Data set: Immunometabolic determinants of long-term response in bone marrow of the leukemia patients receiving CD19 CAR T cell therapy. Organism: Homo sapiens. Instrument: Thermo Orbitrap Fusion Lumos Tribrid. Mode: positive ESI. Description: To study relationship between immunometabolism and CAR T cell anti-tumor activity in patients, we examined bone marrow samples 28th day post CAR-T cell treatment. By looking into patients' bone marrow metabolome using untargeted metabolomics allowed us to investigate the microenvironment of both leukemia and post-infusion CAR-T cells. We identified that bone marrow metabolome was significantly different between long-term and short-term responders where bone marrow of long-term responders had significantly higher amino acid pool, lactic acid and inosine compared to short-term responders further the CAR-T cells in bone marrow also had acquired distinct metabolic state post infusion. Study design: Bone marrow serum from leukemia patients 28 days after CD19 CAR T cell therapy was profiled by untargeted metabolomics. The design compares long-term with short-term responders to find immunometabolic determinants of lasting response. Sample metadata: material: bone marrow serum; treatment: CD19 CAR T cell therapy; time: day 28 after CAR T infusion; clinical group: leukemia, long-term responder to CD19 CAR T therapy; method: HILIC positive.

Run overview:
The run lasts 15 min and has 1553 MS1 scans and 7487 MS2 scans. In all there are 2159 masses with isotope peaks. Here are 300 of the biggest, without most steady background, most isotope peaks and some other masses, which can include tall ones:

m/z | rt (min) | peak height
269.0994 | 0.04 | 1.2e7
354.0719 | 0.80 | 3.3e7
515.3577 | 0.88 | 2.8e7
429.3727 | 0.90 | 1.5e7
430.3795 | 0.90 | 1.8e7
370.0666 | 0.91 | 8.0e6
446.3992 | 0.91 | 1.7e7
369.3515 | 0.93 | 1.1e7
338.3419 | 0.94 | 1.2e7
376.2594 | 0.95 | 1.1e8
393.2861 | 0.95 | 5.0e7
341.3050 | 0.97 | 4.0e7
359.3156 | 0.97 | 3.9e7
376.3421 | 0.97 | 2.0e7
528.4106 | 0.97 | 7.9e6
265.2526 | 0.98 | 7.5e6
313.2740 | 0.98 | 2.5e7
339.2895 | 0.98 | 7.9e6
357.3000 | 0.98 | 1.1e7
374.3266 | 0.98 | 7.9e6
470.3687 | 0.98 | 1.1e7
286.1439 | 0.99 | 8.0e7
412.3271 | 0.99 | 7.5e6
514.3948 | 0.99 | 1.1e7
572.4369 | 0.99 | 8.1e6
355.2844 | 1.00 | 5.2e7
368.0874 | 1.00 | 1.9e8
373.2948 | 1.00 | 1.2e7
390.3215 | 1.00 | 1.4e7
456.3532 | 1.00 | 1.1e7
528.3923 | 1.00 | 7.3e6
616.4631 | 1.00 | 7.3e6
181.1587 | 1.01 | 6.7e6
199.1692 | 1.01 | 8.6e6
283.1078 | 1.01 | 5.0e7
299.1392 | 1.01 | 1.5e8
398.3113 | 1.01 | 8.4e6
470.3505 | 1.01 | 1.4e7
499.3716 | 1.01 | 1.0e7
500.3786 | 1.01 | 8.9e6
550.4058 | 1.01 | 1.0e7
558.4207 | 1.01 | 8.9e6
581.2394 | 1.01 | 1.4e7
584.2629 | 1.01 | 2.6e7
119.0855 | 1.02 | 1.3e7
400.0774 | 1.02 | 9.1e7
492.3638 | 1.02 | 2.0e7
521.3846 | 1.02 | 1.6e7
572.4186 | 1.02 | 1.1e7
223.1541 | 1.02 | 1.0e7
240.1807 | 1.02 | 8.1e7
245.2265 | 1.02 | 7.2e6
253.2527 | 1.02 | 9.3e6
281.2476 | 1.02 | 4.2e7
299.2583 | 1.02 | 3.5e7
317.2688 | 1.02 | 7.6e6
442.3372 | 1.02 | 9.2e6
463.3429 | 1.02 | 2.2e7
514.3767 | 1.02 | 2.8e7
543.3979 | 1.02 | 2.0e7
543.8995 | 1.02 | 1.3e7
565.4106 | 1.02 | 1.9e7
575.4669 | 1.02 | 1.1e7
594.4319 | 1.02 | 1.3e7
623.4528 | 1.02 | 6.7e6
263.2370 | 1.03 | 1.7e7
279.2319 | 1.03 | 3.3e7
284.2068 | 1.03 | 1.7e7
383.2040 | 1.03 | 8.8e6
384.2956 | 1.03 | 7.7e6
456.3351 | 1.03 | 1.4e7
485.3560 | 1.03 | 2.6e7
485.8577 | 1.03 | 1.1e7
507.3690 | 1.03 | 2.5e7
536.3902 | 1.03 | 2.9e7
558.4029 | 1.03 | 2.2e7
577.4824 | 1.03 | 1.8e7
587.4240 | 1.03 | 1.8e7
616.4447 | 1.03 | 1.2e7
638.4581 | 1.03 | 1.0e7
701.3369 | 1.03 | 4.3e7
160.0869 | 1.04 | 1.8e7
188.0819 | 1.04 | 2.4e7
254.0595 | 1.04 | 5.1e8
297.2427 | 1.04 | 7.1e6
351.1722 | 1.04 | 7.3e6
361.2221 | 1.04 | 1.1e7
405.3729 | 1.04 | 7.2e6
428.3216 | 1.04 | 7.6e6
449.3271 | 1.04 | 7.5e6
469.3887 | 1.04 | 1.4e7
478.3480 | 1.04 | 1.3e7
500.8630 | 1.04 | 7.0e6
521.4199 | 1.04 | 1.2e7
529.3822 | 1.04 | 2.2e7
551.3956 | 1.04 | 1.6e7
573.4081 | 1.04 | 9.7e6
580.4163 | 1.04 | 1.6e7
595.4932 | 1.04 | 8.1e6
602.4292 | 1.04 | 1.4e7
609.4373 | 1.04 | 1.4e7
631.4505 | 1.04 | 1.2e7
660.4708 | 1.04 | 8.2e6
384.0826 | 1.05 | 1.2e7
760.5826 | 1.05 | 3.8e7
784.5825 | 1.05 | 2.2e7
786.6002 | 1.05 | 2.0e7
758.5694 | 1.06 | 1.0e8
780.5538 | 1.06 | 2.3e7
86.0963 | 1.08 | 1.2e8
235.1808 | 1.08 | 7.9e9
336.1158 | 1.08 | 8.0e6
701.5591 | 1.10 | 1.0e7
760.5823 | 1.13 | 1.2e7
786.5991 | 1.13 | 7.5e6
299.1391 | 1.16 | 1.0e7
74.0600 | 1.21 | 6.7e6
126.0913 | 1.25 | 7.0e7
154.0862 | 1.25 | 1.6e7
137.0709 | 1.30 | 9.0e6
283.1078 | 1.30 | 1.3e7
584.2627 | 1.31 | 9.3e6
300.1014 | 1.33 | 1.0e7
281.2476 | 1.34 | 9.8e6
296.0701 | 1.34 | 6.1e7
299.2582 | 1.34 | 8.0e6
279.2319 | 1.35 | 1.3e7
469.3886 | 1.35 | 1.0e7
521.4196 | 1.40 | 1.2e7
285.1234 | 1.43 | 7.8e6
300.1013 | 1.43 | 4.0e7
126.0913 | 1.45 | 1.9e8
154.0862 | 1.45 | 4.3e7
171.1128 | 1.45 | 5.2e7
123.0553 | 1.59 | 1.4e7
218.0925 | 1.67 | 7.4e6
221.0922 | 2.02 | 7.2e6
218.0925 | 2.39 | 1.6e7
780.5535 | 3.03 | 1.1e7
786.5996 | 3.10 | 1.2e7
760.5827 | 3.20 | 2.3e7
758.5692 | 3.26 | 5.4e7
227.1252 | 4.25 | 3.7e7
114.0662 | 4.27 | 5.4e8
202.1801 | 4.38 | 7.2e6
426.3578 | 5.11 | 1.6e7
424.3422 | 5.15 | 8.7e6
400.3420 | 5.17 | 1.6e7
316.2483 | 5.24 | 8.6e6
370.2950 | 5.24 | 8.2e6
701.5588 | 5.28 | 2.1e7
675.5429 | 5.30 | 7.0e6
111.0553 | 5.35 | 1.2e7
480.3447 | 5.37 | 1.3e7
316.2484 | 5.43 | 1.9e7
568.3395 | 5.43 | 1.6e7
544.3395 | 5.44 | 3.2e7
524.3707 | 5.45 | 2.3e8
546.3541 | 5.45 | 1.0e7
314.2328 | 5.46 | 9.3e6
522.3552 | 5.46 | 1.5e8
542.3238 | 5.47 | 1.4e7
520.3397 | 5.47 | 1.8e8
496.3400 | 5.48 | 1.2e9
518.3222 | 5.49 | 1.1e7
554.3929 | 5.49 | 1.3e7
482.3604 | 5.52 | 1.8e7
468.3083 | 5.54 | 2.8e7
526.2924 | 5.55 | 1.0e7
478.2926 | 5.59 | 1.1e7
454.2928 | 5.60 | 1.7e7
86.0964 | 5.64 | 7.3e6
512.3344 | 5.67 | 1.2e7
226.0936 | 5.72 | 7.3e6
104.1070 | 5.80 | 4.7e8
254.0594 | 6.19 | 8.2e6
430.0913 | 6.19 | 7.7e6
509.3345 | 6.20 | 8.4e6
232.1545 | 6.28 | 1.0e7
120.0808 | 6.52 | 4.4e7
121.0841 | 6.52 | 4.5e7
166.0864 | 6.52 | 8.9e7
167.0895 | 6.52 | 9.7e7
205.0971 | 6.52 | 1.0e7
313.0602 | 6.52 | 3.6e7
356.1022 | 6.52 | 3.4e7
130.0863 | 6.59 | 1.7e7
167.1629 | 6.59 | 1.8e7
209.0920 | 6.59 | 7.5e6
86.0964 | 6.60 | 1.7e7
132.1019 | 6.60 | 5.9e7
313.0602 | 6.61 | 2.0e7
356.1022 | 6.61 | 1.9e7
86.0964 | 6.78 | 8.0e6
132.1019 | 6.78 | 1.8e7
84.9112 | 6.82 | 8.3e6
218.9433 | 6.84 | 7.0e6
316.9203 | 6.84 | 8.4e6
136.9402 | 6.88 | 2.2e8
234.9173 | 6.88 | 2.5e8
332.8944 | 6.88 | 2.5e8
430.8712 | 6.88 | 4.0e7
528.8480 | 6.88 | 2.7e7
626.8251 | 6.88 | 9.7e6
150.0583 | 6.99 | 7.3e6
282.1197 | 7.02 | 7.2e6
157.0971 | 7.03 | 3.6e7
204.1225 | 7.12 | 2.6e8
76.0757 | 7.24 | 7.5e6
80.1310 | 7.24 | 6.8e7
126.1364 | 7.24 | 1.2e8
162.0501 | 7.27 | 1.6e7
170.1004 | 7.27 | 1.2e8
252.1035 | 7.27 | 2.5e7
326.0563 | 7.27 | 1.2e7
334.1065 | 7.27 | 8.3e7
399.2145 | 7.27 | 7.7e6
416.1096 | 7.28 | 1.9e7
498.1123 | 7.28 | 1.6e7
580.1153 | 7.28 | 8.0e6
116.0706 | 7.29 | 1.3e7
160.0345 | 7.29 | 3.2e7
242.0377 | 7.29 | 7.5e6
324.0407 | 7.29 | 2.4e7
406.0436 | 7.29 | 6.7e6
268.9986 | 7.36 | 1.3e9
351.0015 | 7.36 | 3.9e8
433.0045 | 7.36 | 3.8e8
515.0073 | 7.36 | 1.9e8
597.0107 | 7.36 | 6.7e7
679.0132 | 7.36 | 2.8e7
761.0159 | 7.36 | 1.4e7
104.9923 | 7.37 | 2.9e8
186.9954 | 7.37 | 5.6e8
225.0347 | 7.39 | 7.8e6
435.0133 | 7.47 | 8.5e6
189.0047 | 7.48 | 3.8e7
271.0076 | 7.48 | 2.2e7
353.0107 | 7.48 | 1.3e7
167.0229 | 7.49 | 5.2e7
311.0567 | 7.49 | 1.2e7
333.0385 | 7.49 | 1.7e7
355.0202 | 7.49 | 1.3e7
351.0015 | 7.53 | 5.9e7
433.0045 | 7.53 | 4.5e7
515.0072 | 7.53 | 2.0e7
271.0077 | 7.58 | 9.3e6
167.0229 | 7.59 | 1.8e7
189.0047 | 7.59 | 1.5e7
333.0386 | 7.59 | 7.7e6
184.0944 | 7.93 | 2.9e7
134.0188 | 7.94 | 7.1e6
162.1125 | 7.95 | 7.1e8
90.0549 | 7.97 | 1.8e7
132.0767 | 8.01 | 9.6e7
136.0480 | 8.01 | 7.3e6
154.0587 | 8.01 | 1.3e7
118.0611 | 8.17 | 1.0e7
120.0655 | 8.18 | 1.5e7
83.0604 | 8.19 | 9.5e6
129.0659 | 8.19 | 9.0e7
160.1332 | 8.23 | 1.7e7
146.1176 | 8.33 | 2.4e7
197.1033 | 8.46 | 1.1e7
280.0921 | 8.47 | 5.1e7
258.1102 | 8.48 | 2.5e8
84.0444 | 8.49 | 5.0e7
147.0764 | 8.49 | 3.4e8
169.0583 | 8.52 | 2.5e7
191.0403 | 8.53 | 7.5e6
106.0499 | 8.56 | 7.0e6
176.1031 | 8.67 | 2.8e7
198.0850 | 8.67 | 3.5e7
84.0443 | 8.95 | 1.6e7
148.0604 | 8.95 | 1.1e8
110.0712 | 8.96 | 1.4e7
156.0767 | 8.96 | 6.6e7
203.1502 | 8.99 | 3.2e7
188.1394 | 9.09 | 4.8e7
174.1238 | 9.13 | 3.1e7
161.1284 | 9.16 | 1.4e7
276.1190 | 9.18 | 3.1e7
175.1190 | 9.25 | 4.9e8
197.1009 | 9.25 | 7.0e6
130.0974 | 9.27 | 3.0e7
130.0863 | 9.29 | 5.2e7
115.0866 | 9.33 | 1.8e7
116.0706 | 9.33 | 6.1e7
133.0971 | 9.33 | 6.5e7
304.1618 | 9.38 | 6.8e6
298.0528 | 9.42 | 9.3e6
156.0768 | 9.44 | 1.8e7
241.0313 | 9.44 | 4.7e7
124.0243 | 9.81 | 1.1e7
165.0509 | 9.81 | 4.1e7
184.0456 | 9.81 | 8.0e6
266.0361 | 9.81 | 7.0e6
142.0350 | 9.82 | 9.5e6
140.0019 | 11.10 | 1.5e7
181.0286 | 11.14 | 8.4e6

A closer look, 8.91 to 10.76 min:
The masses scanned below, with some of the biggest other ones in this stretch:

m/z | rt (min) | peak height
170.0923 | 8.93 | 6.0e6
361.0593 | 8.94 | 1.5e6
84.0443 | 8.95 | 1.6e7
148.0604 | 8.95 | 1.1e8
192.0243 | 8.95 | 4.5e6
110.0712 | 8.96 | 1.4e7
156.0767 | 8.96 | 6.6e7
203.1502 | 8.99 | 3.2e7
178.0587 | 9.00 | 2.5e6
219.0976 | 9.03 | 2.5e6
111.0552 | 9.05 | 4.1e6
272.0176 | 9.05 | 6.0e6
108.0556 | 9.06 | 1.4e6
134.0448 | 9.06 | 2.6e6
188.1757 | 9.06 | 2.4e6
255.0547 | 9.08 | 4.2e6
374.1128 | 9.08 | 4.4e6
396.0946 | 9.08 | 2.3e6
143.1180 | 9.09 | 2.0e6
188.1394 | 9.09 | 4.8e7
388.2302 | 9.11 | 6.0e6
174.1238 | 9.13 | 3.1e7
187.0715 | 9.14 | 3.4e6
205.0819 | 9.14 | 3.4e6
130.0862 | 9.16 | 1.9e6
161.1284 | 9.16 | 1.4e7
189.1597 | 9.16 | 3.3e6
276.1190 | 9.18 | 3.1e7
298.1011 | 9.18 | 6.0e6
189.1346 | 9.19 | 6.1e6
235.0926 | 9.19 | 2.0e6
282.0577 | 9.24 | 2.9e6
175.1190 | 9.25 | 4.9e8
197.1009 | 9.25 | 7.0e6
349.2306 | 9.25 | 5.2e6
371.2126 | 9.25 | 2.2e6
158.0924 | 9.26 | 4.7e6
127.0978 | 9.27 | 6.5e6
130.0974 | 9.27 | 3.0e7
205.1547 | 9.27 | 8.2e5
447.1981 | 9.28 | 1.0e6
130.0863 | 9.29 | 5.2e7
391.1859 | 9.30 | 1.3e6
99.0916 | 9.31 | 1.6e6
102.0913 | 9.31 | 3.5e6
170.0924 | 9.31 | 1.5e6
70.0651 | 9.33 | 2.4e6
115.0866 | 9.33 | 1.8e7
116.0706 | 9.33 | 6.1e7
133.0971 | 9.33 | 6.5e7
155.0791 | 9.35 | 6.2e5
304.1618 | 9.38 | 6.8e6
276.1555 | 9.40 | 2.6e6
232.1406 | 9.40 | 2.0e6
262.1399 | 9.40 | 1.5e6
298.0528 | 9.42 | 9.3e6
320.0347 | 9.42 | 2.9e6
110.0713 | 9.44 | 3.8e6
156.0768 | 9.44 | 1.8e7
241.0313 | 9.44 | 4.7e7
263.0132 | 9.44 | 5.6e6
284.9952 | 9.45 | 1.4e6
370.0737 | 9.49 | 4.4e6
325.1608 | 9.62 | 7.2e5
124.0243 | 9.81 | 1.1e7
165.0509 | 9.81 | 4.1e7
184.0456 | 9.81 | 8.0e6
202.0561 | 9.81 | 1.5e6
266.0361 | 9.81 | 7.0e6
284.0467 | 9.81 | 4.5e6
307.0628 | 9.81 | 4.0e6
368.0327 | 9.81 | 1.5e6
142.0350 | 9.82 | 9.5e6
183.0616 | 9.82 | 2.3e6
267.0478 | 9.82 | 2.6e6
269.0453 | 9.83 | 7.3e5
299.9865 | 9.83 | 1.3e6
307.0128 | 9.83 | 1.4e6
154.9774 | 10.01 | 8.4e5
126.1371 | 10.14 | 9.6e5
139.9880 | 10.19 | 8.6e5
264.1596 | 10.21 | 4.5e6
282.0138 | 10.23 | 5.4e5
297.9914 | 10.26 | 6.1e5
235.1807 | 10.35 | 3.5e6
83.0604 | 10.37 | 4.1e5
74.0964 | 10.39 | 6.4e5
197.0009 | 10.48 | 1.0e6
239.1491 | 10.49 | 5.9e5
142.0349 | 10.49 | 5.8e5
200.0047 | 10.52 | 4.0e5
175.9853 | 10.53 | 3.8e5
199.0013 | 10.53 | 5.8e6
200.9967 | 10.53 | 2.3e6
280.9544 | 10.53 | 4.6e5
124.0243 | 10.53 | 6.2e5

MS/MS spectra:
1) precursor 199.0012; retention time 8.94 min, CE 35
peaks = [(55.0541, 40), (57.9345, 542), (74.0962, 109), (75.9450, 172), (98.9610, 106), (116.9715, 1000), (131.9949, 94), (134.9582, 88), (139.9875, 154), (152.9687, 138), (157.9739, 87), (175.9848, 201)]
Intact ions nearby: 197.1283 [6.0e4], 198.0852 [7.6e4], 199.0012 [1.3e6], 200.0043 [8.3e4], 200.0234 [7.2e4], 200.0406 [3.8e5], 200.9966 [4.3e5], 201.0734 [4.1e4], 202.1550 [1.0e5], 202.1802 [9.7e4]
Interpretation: Reads as inorganic or metal-containing ion. (p = 0.80)

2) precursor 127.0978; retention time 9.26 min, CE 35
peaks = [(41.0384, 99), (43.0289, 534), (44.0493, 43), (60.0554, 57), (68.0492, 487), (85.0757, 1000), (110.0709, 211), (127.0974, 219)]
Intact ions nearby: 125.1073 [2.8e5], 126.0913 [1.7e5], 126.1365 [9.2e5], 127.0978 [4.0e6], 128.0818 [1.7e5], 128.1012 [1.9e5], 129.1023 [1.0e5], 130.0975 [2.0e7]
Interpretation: C5H11N4+; most likely C5H10N4 as [M+H]+. No structure assigned. (p = 0.98). Likely class: Organonitrogen compounds.
Peak formulas, by exact mass:
  41.0384: C3H5+ (C2H6N4 lost)
  44.0493: C2H6N+ (C3H5N3 lost)
  68.0492: C4H6N+ (CH5N3 lost)
  85.0757: C4H9N2+ (CH2N2 lost)
  110.0709: C5H8N3+ (NH3 lost)
  127.0974: precursor
Possible structures for C5H10N4 [M+H]+ (probability):
  2-(3-cyanopropyl)guanidine, N#CCCCN=C(N)N: 50%
  CC1CC=NN1C(=N)N (in silico): 3%
  none of these: 47%

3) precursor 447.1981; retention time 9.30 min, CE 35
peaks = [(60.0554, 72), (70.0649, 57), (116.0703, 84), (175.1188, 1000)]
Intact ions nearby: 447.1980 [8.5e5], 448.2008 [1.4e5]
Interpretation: Low-mass fragments fit 116.0703 C5H10NO2+, 70.0649 C4H8N+. No formula scored well. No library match.

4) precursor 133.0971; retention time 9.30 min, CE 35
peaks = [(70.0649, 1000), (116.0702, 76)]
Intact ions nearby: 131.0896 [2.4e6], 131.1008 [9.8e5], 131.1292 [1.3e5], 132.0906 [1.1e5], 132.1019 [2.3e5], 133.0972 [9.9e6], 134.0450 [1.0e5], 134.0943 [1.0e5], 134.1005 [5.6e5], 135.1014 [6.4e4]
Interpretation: [M+H]+ of C5H12N2O2, probably Ornithine, NCCCC(N)C(=O)O. (p = 0.83). Likely class: Carboxylic acids and derivatives.
Peak formulas, by exact mass:
  70.0649: C4H8N+ (CH5NO2 lost)
  116.0702: C5H10NO2+ (NH3 lost)
Possible structures for C5H12N2O2 [M+H]+ (probability):
  Ornithine, NCCCC(N)C(=O)O: 83%
  none of these: 17%

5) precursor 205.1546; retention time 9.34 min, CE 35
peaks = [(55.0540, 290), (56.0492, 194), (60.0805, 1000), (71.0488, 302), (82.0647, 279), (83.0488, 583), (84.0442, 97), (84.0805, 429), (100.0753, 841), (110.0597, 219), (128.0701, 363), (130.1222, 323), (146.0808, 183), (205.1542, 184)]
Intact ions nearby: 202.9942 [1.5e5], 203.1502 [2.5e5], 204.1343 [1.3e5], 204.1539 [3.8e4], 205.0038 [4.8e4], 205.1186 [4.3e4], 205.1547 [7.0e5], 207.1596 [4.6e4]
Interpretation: The ion is C9H21N2O3+. (p = 1.00). Likely class: Carboxylic acids and derivatives.
Peak formulas, by exact mass:
  55.0540: C4H7+
  56.0492: C3H6N+
  60.0805: C3H10N+
  71.0488: C4H7O+
  82.0647: C5H8N+
  83.0488: C5H7O+
  84.0442: C4H6NO+
  84.0805: C5H10N+
  100.0753: C5H10NO+
  110.0597: C6H8NO+
  128.0701: C6H10NO2+
  130.1222: C7H16NO+ (C2H5NO2 lost)
  146.0808: C6H12NO3+ (C3H9N lost)
  205.1542: precursor

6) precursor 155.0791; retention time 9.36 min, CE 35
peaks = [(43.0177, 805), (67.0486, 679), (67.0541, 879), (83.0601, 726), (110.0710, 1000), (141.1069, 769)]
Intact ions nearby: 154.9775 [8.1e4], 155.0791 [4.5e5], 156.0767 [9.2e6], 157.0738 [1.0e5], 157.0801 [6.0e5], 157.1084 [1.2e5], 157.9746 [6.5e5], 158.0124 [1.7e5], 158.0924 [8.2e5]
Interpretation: Appears at about the same time as scan 4, and the two masses fit one molecule, C5H12N2O2, as [M+H]+ there and [M+Na]+ here. So this ion is probably C5H12N2NaO2+.

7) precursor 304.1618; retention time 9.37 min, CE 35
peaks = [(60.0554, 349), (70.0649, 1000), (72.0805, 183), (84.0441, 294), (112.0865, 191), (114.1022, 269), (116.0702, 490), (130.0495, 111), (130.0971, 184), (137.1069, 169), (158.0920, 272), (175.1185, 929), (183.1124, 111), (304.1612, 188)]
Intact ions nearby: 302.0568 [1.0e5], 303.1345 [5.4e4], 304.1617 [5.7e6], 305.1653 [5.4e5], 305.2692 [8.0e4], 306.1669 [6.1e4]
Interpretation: C11H22N5O5+; most likely C11H21N5O5 as [M+H]+. No structure assigned. (p = 0.98).
Peak formulas, by exact mass:
  70.0649: C4H8N+
  72.0805: C4H10N+
  84.0441: C4H6NO+
  112.0865: C5H10N3+
  114.1022: C5H12N3+
  116.0702: C5H10NO2+
  130.0495: C5H8NO3+
  130.0971: C5H12N3O+
  137.1069: C8H13N2+
  158.0920: C6H12N3O2+
  175.1185: C6H15N4O2+
  183.1124: C9H15N2O2+
  304.1612: precursor
Possible structures for C11H21N5O5 [M+H]+ (probability):
  gamma-Glutamylarginine, N=C(N)NCCCC(NC(=O)CCC(N)C(=O)O)C(=O)O: 45%
  none of these: 55%

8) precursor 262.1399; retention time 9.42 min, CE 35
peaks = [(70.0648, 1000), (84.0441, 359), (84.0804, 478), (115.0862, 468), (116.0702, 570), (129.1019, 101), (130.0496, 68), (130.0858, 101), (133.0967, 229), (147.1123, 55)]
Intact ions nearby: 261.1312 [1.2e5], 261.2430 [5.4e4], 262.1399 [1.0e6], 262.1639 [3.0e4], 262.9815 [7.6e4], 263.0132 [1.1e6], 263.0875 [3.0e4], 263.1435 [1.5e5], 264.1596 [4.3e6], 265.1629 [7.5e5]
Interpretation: C10H20N3O5+; most likely C10H19N3O5 as [M+H]+. No structure assigned. (p = 0.97). Likely class: Carboxylic acids and derivatives.
Peak formulas, by exact mass:
  70.0648: C4H8N+
  84.0441: C4H6NO+
  84.0804: C5H10N+
  115.0862: C5H11N2O+
  116.0702: C5H10NO2+
  129.1019: C6H13N2O+
  130.0496: C5H8NO3+
  130.0858: C6H12NO2+
  133.0967: C5H13N2O2+
  147.1123: C6H15N2O2+
Possible structures for C10H19N3O5 [M+H]+ (probability):
  N5-((S)-4-Amino-1-carboxybutyl)-glutamine, NCCCC(NC(=O)CCC(N)C(=O)O)C(=O)O: 17%
  none of these: 83%

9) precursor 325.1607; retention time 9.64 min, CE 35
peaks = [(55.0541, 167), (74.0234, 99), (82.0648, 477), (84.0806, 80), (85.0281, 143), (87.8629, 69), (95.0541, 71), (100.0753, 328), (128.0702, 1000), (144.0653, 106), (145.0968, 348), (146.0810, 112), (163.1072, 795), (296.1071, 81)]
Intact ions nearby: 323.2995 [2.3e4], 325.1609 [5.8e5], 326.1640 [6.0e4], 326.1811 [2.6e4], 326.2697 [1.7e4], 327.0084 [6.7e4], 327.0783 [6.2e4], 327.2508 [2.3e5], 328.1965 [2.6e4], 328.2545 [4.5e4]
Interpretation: C12H25N2O8+; most likely C12H24N2O8 as [M+H]+. No structure assigned. (p = 0.98).
Peak formulas, by exact mass:
  55.0541: C4H7+
  74.0234: C2H4NO2+
  82.0648: C5H8N+
  84.0806: C5H10N+
  85.0281: C4H5O2+
  100.0753: C5H10NO+
  128.0702: C6H10NO2+
  144.0653: C6H10NO3+
  145.0968: C6H13N2O2+
  146.0810: C6H12NO3+
  163.1072: C6H15N2O3+
Possible structures for C12H24N2O8 [M+H]+ (probability):
  5-(beta-galactosyloxy)-lysine, NCC(CCC(N)C(=O)O)OC1OC(CO)C(O)C(O)C1O: 45%
  none of these: 55%

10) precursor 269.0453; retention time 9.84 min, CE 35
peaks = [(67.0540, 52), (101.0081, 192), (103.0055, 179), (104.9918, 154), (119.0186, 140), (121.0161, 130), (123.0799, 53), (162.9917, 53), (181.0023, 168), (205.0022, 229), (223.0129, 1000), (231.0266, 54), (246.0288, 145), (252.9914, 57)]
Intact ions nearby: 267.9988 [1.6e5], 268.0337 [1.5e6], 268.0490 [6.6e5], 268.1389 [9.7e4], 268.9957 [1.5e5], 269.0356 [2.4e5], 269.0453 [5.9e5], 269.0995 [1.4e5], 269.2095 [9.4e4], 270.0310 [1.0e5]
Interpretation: Low-mass fragments fit 123.0799 C8H11O+, 67.0540 C5H7+. No formula scored well. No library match. The spectrum may be mixed.

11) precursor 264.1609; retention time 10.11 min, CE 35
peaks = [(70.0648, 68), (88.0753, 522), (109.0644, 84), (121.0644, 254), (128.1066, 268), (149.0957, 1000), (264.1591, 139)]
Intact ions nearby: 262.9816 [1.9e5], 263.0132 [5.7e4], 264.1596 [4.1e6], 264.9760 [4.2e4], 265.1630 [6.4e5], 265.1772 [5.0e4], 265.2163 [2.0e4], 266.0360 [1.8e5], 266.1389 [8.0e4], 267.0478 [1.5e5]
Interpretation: Low-mass fragments fit 149.0957 C10H13O+, 128.1066 C7H14NO+, 121.0644 C8H9O+, 109.0644 C7H9O+, 88.0753 C4H10NO+, 70.0648 C4H8N+. No formula scored well. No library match.

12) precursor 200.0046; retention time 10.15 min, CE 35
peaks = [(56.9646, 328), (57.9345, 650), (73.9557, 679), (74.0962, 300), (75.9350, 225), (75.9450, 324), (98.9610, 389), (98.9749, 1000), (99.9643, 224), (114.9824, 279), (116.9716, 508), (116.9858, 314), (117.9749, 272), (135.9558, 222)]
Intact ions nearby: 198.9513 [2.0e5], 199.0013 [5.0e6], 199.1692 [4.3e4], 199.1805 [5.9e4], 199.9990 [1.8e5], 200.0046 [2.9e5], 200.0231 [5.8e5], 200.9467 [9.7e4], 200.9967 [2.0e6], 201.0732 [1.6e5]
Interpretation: Reads as inorganic or metal-containing ion. (p = 0.80) The spectrum may be mixed.

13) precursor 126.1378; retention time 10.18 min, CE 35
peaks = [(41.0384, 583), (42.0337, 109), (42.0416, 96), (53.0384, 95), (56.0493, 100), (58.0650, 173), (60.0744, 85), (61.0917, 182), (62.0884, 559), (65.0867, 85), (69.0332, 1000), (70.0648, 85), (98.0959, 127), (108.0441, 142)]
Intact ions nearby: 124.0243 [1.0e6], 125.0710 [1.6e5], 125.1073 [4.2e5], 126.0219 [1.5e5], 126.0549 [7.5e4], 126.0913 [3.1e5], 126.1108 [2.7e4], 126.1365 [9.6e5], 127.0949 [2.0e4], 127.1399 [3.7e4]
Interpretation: No formula scored well. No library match.

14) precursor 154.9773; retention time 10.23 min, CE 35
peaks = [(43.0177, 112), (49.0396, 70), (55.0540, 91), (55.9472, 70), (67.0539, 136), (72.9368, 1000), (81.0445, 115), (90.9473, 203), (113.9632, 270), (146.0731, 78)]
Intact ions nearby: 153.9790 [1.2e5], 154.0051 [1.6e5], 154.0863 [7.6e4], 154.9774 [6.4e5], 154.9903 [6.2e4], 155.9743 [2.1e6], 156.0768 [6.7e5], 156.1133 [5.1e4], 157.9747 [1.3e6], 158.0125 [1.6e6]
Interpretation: Reads as inorganic or metal-containing ion. (p = 0.80)

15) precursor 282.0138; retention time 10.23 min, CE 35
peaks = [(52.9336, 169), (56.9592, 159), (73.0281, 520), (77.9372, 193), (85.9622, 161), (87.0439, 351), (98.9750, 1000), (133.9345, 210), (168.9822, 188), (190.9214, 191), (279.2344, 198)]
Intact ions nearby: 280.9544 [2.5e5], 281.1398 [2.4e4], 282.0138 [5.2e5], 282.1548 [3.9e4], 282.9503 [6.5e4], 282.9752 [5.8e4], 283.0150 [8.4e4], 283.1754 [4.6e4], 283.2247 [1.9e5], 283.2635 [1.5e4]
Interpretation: Reads as inorganic or metal-containing ion. (p = 0.65)

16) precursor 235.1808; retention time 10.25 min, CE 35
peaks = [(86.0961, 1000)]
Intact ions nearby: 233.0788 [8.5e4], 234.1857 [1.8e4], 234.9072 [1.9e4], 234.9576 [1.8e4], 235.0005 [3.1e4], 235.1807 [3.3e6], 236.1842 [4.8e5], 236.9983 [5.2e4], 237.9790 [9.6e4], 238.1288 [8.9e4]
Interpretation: C14H23N2O+; most likely C14H22N2O as [M+H]+. No structure assigned. (p = 0.99).
Peak formulas, by exact mass:
  86.0961: C5H12N+

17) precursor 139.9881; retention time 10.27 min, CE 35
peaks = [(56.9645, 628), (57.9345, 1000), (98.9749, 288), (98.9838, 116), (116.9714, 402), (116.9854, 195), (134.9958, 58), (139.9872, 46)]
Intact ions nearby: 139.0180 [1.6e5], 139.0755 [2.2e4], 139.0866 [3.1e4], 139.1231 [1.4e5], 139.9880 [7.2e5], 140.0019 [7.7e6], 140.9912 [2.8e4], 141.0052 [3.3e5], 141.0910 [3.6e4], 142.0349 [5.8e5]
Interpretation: Reads as inorganic or metal-containing ion. (p = 0.80) The spectrum may be mixed.

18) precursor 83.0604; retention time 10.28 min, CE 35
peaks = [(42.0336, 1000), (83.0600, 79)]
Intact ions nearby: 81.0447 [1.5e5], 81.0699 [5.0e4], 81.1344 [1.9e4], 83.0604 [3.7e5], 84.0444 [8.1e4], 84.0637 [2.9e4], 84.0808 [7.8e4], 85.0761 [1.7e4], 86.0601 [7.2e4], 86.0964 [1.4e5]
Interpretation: The ion is C4H7N2+. May be an in-source fragment. (p = 0.99).
Peak formulas, by exact mass:
  42.0336: C2H4N+ (C2H3N lost)
  83.0600: precursor

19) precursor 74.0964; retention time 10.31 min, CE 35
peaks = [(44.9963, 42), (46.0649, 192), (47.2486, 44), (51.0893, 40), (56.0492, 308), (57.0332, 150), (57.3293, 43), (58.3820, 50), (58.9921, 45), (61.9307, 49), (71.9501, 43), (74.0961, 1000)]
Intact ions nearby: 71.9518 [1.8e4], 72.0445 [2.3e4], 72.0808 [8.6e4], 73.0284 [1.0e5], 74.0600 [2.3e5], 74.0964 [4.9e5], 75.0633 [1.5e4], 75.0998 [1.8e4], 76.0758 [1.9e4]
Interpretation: The ion is C4H12N+.

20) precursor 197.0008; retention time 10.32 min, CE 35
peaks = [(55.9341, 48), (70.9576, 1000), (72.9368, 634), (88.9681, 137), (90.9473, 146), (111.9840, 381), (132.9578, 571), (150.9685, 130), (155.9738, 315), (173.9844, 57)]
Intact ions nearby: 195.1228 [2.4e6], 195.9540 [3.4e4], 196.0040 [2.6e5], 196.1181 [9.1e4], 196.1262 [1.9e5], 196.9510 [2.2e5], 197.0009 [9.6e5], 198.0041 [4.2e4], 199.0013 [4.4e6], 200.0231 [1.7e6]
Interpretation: Reads as inorganic or metal-containing ion. (p = 0.80)

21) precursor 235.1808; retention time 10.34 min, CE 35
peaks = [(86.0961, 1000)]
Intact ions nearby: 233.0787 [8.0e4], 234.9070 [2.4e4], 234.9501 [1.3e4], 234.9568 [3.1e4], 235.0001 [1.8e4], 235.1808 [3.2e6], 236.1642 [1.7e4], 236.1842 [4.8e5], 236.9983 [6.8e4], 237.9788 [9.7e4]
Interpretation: C14H23N2O+; most likely C14H22N2O as [M+H]+. No structure assigned. (p = 0.99).
Peak formulas, by exact mass:
  86.0961: C5H12N+

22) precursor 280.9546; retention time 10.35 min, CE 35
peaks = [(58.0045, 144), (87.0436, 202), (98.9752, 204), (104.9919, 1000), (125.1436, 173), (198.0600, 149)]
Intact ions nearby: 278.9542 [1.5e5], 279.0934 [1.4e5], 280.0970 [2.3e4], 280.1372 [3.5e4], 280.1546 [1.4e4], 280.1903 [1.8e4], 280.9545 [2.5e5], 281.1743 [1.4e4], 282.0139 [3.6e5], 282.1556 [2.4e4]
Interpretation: Formula candidates: C6H7N2O5P2S+, score 0.10. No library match.

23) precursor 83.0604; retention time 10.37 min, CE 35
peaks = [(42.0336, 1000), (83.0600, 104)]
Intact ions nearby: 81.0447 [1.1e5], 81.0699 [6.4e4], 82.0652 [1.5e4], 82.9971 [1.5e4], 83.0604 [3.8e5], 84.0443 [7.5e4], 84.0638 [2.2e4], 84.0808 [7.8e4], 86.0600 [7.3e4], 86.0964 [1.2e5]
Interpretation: The ion is C4H7N2+. May be an in-source fragment. (p = 0.99).
Peak formulas, by exact mass:
  42.0336: C2H4N+ (C2H3N lost)
  83.0600: precursor

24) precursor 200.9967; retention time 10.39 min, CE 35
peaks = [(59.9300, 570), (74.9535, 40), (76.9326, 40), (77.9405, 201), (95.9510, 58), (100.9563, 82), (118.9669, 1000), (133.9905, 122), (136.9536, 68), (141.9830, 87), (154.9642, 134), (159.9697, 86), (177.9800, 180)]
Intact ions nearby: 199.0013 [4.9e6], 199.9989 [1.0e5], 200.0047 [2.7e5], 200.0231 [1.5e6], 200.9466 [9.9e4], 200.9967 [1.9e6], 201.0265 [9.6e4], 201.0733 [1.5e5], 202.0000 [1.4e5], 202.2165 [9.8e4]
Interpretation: Reads as inorganic or metal-containing ion. (p = 0.80)

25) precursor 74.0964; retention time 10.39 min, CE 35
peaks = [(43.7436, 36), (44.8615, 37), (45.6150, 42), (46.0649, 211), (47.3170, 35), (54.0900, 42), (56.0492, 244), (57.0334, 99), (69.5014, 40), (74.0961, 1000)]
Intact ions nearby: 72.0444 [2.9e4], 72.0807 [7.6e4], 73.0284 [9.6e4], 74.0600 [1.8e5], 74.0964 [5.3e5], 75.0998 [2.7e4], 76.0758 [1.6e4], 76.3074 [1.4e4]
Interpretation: The ion is C4H12N+.

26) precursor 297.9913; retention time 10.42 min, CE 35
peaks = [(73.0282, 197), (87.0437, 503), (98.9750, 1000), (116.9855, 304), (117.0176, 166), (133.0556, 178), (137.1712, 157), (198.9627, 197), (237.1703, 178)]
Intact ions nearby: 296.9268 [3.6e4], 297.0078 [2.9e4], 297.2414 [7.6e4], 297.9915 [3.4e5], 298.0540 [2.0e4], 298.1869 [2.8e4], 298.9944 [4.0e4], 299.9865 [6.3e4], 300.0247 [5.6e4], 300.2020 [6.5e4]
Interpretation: Reads as inorganic or metal-containing ion. A better scan would help confirm this. (p = 0.78)

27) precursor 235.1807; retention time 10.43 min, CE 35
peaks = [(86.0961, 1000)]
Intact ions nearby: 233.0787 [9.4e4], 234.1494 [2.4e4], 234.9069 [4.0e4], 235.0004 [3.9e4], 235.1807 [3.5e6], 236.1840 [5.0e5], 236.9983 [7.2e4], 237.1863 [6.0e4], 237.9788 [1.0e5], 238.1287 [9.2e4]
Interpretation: C14H23N2O+; most likely C14H22N2O as [M+H]+. No structure assigned. (p = 0.99).
Peak formulas, by exact mass:
  86.0961: C5H12N+

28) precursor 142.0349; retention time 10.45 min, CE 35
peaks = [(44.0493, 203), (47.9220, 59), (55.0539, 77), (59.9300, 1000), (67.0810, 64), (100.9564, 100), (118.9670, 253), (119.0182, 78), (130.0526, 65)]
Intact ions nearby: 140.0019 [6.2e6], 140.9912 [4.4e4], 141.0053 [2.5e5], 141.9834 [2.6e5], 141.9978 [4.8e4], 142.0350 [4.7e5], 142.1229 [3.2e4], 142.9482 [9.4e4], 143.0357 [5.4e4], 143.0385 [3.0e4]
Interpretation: No formula scored well. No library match.

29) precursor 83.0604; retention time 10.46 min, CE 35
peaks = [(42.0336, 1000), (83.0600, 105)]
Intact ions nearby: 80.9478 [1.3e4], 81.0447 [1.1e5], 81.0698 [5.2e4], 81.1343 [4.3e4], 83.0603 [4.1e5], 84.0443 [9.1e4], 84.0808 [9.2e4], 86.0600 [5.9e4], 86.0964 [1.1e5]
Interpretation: The ion is C4H7N2+. May be an in-source fragment. (p = 0.99).
Peak formulas, by exact mass:
  42.0336: C2H4N+ (C2H3N lost)
  83.0600: precursor

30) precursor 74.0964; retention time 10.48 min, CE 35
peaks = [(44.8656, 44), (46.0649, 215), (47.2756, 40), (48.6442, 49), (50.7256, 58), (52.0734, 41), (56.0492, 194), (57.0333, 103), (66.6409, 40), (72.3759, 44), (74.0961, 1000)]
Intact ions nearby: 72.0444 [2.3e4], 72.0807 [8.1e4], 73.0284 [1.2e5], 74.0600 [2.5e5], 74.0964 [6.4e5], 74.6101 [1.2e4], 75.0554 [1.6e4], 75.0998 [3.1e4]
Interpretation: The ion is C4H12N+.

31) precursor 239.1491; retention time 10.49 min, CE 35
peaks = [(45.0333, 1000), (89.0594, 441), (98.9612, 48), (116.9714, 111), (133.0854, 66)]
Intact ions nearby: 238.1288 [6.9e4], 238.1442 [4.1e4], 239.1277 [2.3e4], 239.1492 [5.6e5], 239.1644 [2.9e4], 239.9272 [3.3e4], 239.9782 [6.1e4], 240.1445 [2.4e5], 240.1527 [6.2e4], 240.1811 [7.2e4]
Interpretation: Likely pentaethylene glycol, OCCOCCOCCOCCOCCO or a close isomer (C10H22O6, [M+H]+). (p = 0.78). Likely class: Organooxygen compounds.
Peak formulas, by exact mass:
  45.0333: C2H5O+
  89.0594: C4H9O2+
  133.0854: C6H13O3+
Possible structures for C10H22O6 [M+H]+ (probability):
  pentaethylene glycol, OCCOCCOCCOCCOCCO: 48%
  none of these: 52%

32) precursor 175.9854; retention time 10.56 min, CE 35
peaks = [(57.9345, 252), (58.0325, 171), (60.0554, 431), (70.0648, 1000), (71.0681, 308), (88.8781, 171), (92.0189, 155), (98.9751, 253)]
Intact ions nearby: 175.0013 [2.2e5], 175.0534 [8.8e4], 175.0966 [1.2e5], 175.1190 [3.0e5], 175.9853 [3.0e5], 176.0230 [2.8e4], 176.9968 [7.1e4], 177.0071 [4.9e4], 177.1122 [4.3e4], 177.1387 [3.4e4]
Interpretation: Reads as inorganic or metal-containing ion. A better scan would help confirm this. (p = 0.78)

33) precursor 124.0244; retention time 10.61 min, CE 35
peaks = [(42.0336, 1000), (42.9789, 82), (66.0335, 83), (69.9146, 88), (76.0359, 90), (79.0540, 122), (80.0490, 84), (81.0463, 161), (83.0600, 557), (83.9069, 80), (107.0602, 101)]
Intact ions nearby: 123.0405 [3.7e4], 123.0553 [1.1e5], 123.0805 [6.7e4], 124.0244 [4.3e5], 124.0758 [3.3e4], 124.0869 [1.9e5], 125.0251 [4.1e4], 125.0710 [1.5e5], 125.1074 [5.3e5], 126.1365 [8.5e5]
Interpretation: No formula scored well. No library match.

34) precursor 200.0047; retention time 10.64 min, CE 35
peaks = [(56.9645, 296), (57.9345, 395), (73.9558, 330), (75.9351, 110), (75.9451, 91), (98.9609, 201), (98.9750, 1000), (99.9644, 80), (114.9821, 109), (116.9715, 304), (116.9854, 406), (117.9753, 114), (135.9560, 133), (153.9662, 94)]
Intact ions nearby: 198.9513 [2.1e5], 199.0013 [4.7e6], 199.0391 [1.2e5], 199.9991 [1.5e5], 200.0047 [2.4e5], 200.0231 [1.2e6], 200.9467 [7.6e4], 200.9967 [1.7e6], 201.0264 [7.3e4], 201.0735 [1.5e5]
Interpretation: Reads as inorganic or metal-containing ion. (p = 0.80) The spectrum may be mixed.

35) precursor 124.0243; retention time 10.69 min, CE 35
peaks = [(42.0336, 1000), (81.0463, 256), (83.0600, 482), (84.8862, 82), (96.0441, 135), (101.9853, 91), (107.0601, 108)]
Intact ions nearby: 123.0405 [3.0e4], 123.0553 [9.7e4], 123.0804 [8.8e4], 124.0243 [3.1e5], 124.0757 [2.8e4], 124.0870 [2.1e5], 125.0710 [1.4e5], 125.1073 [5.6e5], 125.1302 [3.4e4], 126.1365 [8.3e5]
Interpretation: No formula scored well. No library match.

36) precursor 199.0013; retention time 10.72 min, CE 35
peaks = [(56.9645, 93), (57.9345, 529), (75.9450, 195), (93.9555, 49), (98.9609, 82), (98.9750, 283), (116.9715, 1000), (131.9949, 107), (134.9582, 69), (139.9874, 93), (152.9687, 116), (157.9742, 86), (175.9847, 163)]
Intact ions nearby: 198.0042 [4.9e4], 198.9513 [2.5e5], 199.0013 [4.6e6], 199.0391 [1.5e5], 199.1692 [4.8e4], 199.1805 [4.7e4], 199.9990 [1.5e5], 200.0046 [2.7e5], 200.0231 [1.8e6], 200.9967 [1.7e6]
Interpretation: Reads as inorganic or metal-containing ion. (p = 0.80)

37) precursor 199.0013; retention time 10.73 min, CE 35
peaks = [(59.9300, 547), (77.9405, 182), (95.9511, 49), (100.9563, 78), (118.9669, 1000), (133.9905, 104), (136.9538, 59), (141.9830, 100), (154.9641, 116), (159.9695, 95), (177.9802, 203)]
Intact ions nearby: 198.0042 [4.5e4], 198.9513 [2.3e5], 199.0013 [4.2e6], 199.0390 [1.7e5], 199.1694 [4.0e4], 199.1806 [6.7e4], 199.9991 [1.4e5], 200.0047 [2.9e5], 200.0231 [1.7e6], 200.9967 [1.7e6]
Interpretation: Reads as inorganic or metal-containing ion. (p = 0.80)

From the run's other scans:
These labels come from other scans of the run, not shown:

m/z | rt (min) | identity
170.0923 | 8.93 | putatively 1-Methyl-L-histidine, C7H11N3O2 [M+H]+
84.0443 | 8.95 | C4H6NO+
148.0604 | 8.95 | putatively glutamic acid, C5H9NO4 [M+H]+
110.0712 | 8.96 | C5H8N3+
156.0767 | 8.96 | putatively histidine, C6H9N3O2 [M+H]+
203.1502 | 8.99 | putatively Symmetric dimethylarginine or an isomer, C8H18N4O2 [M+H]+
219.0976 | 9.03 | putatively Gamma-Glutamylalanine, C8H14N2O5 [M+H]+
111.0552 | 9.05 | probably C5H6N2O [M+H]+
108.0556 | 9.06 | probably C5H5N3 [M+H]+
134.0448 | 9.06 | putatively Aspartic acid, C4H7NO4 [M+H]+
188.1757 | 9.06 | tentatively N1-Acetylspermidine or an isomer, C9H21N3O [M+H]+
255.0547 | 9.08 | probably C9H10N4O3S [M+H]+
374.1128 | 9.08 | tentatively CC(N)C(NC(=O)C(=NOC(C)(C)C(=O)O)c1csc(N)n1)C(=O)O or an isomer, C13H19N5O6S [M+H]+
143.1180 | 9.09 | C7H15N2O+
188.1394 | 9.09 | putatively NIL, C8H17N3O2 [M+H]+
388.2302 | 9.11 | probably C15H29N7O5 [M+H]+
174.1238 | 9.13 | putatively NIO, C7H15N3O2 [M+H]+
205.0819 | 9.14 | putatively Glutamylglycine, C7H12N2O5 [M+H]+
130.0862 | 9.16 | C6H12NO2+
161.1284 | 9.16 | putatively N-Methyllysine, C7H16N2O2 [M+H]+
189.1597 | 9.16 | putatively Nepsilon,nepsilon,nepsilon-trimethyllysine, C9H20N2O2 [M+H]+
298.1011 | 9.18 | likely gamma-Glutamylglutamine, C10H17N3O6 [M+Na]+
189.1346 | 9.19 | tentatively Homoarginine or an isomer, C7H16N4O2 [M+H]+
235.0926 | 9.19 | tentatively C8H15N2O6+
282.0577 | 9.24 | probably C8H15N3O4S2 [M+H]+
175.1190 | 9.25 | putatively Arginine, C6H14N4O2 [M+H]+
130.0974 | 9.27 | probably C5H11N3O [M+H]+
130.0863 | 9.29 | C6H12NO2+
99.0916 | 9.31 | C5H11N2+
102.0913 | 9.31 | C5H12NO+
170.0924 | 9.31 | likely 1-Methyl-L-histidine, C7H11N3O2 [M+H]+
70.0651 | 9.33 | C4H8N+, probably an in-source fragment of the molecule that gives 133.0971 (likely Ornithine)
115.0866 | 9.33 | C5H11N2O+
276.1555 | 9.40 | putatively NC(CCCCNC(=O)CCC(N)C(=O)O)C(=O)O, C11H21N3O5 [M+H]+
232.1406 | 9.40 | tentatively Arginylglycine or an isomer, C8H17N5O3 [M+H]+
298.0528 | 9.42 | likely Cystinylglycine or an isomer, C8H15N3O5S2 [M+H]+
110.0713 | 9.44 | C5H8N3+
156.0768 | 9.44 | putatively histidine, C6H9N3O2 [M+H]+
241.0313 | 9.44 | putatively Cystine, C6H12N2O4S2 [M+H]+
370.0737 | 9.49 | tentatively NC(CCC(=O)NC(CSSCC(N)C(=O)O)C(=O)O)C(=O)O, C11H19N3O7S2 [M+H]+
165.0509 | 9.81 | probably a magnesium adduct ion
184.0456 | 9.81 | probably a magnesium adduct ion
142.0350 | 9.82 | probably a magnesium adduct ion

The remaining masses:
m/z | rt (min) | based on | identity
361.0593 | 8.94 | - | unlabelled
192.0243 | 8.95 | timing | probably [M+2Na-H]+ of the molecule that gives 148.0604 (putatively glutamic acid)
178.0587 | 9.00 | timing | probably [M+Na]+ of the molecule that gives 156.0767 (putatively histidine)
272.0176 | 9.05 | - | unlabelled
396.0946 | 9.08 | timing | probably [M+Na]+ of the molecule that gives 374.1128 (C13H19N5O6S)
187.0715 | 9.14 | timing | probably [M+H-H2O]+ of the molecule that gives 205.0819 (putatively Glutamylglycine)
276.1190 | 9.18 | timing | probably [M+H]+ of the molecule that gives 298.1011 (likely gamma-Glutamylglutamine)
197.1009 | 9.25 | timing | probably [M+Na]+ of the molecule that gives 175.1190 (putatively Arginine)
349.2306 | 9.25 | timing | probably [2M+H]+ of the molecule that gives 175.1190 (putatively Arginine)
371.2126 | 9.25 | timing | probably [2M+Na]+ of the molecule that gives 175.1190 (putatively Arginine)
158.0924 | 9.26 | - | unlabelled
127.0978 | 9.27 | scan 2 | probably C5H10N4 [M+H]+
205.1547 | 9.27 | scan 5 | C9H21N2O3+
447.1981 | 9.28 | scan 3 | unlabelled
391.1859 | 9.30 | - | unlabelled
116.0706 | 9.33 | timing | probably [M+H-NH3]+ of the molecule that gives 133.0971 (likely Ornithine)
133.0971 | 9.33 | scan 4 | likely Ornithine, C5H12N2O2 [M+H]+
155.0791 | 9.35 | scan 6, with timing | probably [M+Na]+ of the molecule that gives 133.0971 (likely Ornithine)
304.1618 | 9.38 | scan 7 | probably C11H21N5O5 [M+H]+
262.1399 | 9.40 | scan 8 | probably C10H19N3O5 [M+H]+
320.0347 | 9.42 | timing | probably [M+Na]+ of the molecule that gives 298.0528 (likely Cystinylglycine or an isomer)
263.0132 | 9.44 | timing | probably [M+Na]+ of the molecule that gives 241.0313 (putatively Cystine)
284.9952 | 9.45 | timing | probably [M+2Na-H]+ of the molecule that gives 241.0313 (putatively Cystine)
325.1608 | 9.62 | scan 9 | probably C12H24N2O8 [M+H]+
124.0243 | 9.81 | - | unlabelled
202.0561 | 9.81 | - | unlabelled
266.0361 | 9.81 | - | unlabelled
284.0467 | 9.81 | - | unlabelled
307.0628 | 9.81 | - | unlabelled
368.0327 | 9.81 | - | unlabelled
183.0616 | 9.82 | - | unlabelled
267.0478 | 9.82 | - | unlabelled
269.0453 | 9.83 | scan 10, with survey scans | probably an isotope peak of 267.0478
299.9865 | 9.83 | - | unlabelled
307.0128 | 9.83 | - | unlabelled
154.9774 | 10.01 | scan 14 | probably an inorganic or metal-containing ion
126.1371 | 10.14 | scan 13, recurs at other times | unlabelled (perhaps background, or a peak's tail)
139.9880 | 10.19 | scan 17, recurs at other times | probably an inorganic or metal-containing ion (perhaps background, or a peak's tail)
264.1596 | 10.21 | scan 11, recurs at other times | unlabelled (perhaps background, or a peak's tail)
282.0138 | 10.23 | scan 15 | probably an inorganic or metal-containing ion
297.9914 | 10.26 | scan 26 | probably an inorganic or metal-containing ion
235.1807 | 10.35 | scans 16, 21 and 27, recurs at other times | probably C14H22N2O [M+H]+ (perhaps background, or a peak's tail)
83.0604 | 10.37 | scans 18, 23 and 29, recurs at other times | C4H7N2+ (perhaps background, or a peak's tail)
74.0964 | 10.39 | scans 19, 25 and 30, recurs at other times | probably C4H12N+ (perhaps background, or a peak's tail)
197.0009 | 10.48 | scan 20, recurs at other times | probably an inorganic or metal-containing ion (perhaps background, or a peak's tail)
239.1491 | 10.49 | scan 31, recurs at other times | likely pentaethylene glycol or an isomer, C10H22O6 [M+H]+, usually a lab contaminant (perhaps background, or a peak's tail)
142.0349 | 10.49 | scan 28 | unlabelled
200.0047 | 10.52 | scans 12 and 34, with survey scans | probably an isotope peak of 199.0013
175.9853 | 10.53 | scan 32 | probably an inorganic or metal-containing ion
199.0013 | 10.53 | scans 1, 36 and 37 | probably an inorganic or metal-containing ion
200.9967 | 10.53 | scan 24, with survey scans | probably an isotope peak of 199.0013
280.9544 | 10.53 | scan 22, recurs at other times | unlabelled (perhaps background, or a peak's tail)
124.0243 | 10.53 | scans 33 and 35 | unlabelled

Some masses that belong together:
- At 8.95 min, 2 masses probably come from one molecule, putatively glutamic acid (C5H9NO4): 148.0604 [M+H]+ and 192.0243 [M+2Na-H]+.
- At 8.96 min, 2 masses probably come from one molecule, putatively histidine (C6H9N3O2): 156.0767 [M+H]+ and 178.0587 [M+Na]+.
- At 9.08 min, 2 masses probably come from one molecule, tentatively CC(N)C(NC(=O)C(=NOC(C)(C)C(=O)O)c1csc(N)n1)C(=O)O or an isomer (C13H19N5O6S): 374.1128 [M+H]+ and 396.0946 [M+Na]+.
- At 9.14 min, 2 masses probably come from one molecule, putatively Glutamylglycine (C7H12N2O5): 205.0819 [M+H]+ and 187.0715 [M+H-H2O]+.
- At 9.18 min, 2 masses probably come from one molecule, likely gamma-Glutamylglutamine (C10H17N3O6): 298.1011 [M+Na]+ and 276.1190 [M+H]+.
- At 9.25 min, 4 masses probably come from one molecule, putatively Arginine (C6H14N4O2): 175.1190 [M+H]+, 197.1009 [M+Na]+, 349.2306 [2M+H]+ and 371.2126 [2M+Na]+.
- At 9.33 min, 4 masses probably come from one molecule, likely Ornithine (C5H12N2O2): 133.0971 [M+H]+, 155.0791 [M+Na]+, 116.0706 [M+H-NH3]+ and 70.0651 fragment.
- At 9.42 min, 2 masses probably come from one molecule, likely Cystinylglycine or an isomer (C8H15N3O5S2): 298.0528 [M+H]+ and 320.0347 [M+Na]+.
- At 9.44 min, 3 masses probably come from one molecule, putatively Cystine (C6H12N2O4S2): 241.0313 [M+H]+, 263.0132 [M+Na]+ and 284.9952 [M+2Na-H]+.